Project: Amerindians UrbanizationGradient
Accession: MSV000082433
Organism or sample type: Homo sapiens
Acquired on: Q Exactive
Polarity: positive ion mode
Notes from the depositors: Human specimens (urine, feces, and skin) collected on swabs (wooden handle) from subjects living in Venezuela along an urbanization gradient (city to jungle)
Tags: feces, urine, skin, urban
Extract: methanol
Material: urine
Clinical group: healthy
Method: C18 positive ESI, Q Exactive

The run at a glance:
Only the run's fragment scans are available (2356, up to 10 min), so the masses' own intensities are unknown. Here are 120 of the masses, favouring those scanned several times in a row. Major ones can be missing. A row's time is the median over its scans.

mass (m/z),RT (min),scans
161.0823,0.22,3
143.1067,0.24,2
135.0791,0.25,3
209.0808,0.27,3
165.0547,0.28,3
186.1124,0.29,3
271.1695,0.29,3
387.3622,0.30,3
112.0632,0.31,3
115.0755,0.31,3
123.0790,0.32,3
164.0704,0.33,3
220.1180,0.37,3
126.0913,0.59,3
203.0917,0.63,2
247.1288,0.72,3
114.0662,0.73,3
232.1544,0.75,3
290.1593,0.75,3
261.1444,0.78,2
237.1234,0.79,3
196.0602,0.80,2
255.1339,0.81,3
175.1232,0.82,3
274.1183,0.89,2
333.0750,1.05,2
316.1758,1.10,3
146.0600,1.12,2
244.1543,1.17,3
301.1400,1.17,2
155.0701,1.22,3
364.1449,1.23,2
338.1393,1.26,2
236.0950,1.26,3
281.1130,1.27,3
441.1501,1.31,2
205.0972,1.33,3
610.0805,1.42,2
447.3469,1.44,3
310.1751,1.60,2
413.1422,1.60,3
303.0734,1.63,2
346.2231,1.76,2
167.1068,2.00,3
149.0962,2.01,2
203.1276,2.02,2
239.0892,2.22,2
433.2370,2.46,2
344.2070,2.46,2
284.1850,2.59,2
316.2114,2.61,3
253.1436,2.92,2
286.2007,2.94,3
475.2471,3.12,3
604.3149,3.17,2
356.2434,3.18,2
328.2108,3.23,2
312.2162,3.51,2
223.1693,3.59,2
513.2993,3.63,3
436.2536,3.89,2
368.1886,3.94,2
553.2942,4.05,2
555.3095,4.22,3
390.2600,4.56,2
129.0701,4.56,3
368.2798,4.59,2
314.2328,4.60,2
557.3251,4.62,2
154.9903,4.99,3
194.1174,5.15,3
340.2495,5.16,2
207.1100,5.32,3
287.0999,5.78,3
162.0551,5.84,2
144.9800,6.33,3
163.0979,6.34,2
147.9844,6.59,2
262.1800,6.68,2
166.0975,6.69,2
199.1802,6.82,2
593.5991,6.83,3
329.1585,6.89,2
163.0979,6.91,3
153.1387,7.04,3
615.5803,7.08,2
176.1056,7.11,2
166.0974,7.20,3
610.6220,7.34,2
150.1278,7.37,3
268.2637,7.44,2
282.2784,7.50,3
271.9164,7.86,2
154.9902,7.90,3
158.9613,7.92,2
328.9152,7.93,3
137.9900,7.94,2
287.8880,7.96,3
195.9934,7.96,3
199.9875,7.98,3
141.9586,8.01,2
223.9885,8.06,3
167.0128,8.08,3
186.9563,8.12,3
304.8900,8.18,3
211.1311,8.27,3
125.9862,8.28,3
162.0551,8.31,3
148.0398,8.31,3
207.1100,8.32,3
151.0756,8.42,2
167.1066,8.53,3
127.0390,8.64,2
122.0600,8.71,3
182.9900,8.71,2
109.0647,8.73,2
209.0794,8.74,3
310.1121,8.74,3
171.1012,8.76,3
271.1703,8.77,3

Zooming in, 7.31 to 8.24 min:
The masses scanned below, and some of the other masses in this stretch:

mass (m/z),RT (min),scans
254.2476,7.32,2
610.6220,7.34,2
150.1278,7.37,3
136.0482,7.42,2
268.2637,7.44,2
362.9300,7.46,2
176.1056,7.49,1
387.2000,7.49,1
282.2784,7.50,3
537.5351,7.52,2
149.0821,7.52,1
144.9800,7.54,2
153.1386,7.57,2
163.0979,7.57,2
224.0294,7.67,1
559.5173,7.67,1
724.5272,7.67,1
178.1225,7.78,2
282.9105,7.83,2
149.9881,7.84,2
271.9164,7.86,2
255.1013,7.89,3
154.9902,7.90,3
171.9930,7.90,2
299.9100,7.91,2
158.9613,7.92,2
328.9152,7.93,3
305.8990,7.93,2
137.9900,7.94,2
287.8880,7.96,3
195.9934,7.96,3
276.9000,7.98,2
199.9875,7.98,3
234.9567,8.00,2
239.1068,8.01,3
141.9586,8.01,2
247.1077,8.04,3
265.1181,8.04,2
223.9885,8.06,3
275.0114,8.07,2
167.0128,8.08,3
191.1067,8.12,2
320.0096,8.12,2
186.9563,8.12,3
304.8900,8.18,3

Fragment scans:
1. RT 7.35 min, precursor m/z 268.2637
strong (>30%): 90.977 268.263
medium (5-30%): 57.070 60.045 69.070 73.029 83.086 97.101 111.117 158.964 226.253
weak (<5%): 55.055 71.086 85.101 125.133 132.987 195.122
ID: Tentative composition C17H34NO+. Much of the strong signal is not assigned to this ion.

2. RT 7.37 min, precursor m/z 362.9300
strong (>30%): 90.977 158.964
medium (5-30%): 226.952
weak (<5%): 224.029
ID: Likely salt cluster ion. (p = 0.97)

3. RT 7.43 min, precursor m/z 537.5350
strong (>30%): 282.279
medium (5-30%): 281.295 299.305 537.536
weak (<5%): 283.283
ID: Tentatively N-[2-(hexadecanoylamino)ethyl]hexadecanamide, CCCCCCCCCCCCCCCC(=O)NCCNC(=O)CCCCCCCCCCCCCCC or a related isomer (C34H68N2O2, [M+H]+). (p = 0.68).
Peak formulas, by exact mass:
  281.295 = C18H37N2+
  282.279 = C18H36NO+
  299.305 = C18H39N2O+
  537.536 = C34H69N2O2+ (precursor)

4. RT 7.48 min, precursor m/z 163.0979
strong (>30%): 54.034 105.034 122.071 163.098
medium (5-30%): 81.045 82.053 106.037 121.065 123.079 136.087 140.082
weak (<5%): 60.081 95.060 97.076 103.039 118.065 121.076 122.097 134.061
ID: Composition C8H11N4+; not identified further. (p = 0.97).
Peak formulas, by exact mass:
  54.034 = C3H4N+ loss of C5H7N3
  81.045 = C4H5N2+ loss of C4H6N2
  95.060 = C5H7N2+ loss of C3H4N2
  122.071 = C6H8N3+ loss of C2H3N
  123.079 = C6H9N3+•
  136.087 = C7H10N3+ loss of HCN
  163.098 = C8H11N4+ (precursor)

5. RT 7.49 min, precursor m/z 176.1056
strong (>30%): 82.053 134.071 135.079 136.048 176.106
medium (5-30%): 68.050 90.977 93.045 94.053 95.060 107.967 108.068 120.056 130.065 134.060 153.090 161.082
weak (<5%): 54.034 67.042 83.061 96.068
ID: By mass alone: 130.065 C9H8N+, 68.050 C4H6N+. Possible markers: 130.065 (indole methylene).

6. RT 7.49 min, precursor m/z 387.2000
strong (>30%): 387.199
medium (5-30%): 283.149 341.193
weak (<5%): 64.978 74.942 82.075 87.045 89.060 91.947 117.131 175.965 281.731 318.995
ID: Tentative composition C17H32NaO8+. This ion alone may not settle the call. (p = 0.54).
Peak formulas, by exact mass:
  87.045 = C4H7O2+
  89.060 = C4H9O2+
  341.193 = C16H30NaO6+ loss of CH2O2
  387.199 = C17H32NaO8+ (precursor)

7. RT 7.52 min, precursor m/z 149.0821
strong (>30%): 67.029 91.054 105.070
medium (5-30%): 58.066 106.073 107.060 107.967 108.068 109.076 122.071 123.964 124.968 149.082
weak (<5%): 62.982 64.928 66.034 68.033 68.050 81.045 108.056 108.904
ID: Composition C7H9N4+; not identified further.

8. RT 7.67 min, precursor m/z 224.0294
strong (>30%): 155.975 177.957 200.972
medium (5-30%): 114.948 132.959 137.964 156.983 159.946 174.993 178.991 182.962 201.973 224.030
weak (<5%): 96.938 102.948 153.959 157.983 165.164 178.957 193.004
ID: Likely inorganic or metal-containing ion. (p = 0.80)

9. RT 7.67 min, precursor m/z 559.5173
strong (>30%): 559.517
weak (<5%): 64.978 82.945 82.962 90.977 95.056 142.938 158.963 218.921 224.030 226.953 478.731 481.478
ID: Composition C34H68N2NaO2+; not identified further. This ion alone may not settle the call.

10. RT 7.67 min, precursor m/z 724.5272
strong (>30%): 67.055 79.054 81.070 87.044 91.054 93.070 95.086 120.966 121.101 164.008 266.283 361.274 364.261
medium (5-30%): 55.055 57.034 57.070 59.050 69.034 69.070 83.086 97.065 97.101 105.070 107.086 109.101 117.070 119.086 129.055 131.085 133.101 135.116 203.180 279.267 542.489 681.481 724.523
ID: Likely the lipid PE O-36:5 (C41H74NO7P, [M+H]+). This scan alone may not settle the call. (p = 0.77).
Peak formulas, by exact mass:
  55.055 = C4H7+
  57.034 = C3H5O+
  57.070 = C4H9+
  59.050 = C3H7O+
  67.055 = C5H7+
  69.034 = C4H5O+
  69.070 = C5H9+
  79.054 = C6H7+
  81.070 = C6H9+
  83.086 = C6H11+
  87.044 = C4H7O2+
  91.054 = C7H7+
  93.070 = C7H9+
  95.086 = C7H11+
  97.065 = C6H9O+
  97.101 = C7H13+
  105.070 = C8H9+
  107.086 = C8H11+
  109.101 = C8H13+
  117.070 = C9H9+
  119.086 = C9H11+
  121.101 = C9H13+
  129.055 = C6H9O3+
  131.085 = C10H11+
  133.101 = C10H13+
  135.116 = C10H15+
  203.180 = C15H23+
  266.283 = C18H36N+
  279.267 = C19H35O+
  361.274 = C23H37O3+
  364.261 = C18H39NO4P+
  724.523 = C41H75NO7P+ (precursor)

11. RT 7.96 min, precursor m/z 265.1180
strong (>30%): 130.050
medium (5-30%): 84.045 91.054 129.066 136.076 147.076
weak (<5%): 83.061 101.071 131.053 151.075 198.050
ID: Level 2: Phenylacetylglutamine | C13H16N2O4 | [M+H]+ | NC(=O)CCC(NC(=O)Cc1ccccc1)C(=O)O.
Peak formulas, by exact mass:
  83.061 = C4H7N2+ loss of C9H10O4
  84.045 = C4H6NO+ loss of C9H11NO3
  91.054 = C7H7+ benzyl/tropylium
  101.071 = C4H9N2O+ loss of C9H8O3
  129.066 = C5H9N2O2+ loss of C8H8O2
  130.050 = C5H8NO3+ loss of C8H9NO
  136.076 = C8H10NO+ loss of C5H7NO3
  147.076 = C5H11N2O3+ loss of C8H6O

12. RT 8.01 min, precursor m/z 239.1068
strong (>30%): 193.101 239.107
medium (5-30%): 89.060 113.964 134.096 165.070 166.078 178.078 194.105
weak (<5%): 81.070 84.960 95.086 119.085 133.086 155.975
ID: Likely formula C16H14O2 ([M+H]+, ion C16H15O2+). (p = 0.76).
Chance of each structure:
  Cicloprofen, CC(C(=O)O)c1ccc2c(c1)Cc1ccccc1-2 as [M+H]+ (13%)
  2-[4-[hydroxy(phenyl)methyl]phenyl]propanoic acid, CC(C(=O)O)c1ccc(C(O)c2ccccc2)cc1 as [M+H-H2O]+ (5%)
  other (82%)
Peak formulas, by exact mass:
  165.070 = C13H9+ loss of C3H6O2
  166.078 = C13H10+•
  178.078 = C14H10+•
  193.101 = C15H13+ loss of CH2O2
  239.107 = C16H15O2+ (precursor)

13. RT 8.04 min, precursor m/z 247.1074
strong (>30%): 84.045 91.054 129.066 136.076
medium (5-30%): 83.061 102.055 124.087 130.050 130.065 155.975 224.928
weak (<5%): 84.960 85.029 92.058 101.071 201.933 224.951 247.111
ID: Antineoplaston A10, C13H14N2O3, [M+H]+, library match (level 2). SMILES O=C1CCC(NC(=O)Cc2ccccc2)C(=O)N1.
Peak formulas, by exact mass:
  83.061 = C4H7N2+ loss of C9H8O3
  84.045 = C4H6NO+ loss of C9H9NO2
  91.054 = C7H7+ benzyl/tropylium
  101.071 = C4H9N2O+ loss of C9H6O2
  129.066 = C5H9N2O2+ loss of C8H6O
  136.076 = C8H10NO+ loss of C5H5NO2

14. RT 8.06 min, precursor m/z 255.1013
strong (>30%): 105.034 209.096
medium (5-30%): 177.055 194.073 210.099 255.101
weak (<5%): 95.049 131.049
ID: C16H14O3, seen as [M+H]+. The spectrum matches Ketoprofen, c1(C(C)C(=O)O)cccc(C(=O)c2ccccc2)c1 (MSI level 2).
Peak formulas, by exact mass:
  105.034 = C7H5O+ benzoyl
  131.049 = C9H7O+ loss of C7H8O2
  177.055 = C10H9O3+ loss of C6H6
  209.096 = C15H13O+ loss of CH2O2
  255.101 = C16H15O3+ (precursor)

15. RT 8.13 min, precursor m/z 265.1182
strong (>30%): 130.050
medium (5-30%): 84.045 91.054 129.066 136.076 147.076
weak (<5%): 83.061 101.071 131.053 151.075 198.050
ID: Putatively Phenylacetylglutamine (C13H16N2O4, [M+H]+): NC(=O)CCC(NC(=O)Cc1ccccc1)C(=O)O.
Peak formulas, by exact mass:
  83.061 = C4H7N2+ loss of C9H10O4
  84.045 = C4H6NO+ loss of C9H11NO3
  91.054 = C7H7+ benzyl/tropylium
  101.071 = C4H9N2O+ loss of C9H8O3
  129.066 = C5H9N2O2+ loss of C8H8O2
  130.050 = C5H8NO3+ loss of C8H9NO
  136.076 = C8H10NO+ loss of C5H7NO3
  147.076 = C5H11N2O3+ loss of C8H6O

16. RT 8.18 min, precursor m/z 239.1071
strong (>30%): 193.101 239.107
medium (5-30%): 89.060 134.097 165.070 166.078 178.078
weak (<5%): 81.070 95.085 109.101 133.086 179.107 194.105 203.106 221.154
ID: Likely formula C16H14O2 ([M+H]+, ion C16H15O2+). (p = 0.77).
Chance of each structure:
  Cicloprofen, CC(C(=O)O)c1ccc2c(c1)Cc1ccccc1-2 as [M+H]+ (13%)
  2-[4-[hydroxy(phenyl)methyl]phenyl]propanoic acid, CC(C(=O)O)c1ccc(C(O)c2ccccc2)cc1 as [M+H-H2O]+ (5%)
  other (82%)
Peak formulas, by exact mass:
  165.070 = C13H9+ loss of C3H6O2
  166.078 = C13H10+•
  178.078 = C14H10+•
  193.101 = C15H13+ loss of CH2O2
  239.107 = C16H15O2+ (precursor)

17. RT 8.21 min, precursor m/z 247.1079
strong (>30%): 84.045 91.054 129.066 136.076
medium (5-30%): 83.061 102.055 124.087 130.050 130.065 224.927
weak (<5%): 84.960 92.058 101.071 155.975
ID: [M+H]+ of Antineoplaston A10 (C13H14N2O3); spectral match. C1(=O)CCC(NC(=O)Cc2ccccc2)C(=O)N1.
Peak formulas, by exact mass:
  83.061 = C4H7N2+ loss of C9H8O3
  84.045 = C4H6NO+ loss of C9H9NO2
  91.054 = C7H7+ benzyl/tropylium
  101.071 = C4H9N2O+ loss of C9H6O2
  129.066 = C5H9N2O2+ loss of C8H6O
  136.076 = C8H10NO+ loss of C5H5NO2

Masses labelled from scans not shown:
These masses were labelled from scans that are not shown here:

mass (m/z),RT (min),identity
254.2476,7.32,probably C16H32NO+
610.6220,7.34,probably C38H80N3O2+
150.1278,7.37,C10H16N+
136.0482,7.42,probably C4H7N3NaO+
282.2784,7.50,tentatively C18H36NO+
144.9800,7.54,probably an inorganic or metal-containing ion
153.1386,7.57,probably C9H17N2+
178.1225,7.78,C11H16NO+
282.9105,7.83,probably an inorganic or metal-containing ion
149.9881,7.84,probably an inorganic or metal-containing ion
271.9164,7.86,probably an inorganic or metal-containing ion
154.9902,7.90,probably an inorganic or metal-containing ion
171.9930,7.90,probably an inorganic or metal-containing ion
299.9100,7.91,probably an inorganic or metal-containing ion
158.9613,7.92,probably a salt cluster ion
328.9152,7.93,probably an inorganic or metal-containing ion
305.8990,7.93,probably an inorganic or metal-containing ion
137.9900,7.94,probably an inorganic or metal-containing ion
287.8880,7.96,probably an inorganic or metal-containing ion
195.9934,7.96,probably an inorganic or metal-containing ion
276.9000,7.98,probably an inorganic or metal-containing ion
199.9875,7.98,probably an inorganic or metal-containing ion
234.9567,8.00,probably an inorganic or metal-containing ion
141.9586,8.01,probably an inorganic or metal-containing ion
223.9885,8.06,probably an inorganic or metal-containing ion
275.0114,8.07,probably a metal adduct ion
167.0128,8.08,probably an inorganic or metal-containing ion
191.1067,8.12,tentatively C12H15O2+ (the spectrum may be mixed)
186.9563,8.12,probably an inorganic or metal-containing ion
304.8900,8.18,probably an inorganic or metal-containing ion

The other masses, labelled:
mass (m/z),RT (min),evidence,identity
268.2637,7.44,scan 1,tentatively C17H34NO+ (the spectrum may be mixed)
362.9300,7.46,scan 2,probably a salt cluster ion
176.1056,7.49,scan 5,not assigned
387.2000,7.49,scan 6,tentatively C17H32NaO8+
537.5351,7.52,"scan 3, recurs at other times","tentatively N-[2-(hexadecanoylamino)ethyl]hexadecanamide or an isomer, C34H68N2O2 [M+H]+, usually a lab contaminant (perhaps background, or a peak's tail)"
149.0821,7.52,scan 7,probably C7H9N4+
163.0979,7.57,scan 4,C8H11N4+
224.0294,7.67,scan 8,probably an inorganic or metal-containing ion
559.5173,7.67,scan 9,probably C34H68N2NaO2+
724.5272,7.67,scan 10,"likely PE O-36:5, C41H74NO7P [M+H]+"
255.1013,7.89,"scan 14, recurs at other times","putatively Ketoprofen, C16H14O3 [M+H]+ (perhaps background, or a peak's tail)"
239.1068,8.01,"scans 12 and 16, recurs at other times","probably C16H14O2 [M+H]+ (perhaps background, or a peak's tail)"
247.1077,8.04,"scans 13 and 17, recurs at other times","putatively Antineoplaston A10, C13H14N2O3 [M+H]+ (perhaps background, or a peak's tail)"
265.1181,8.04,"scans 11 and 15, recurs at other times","putatively Phenylacetylglutamine, C13H16N2O4 [M+H]+ (perhaps background, or a peak's tail)"
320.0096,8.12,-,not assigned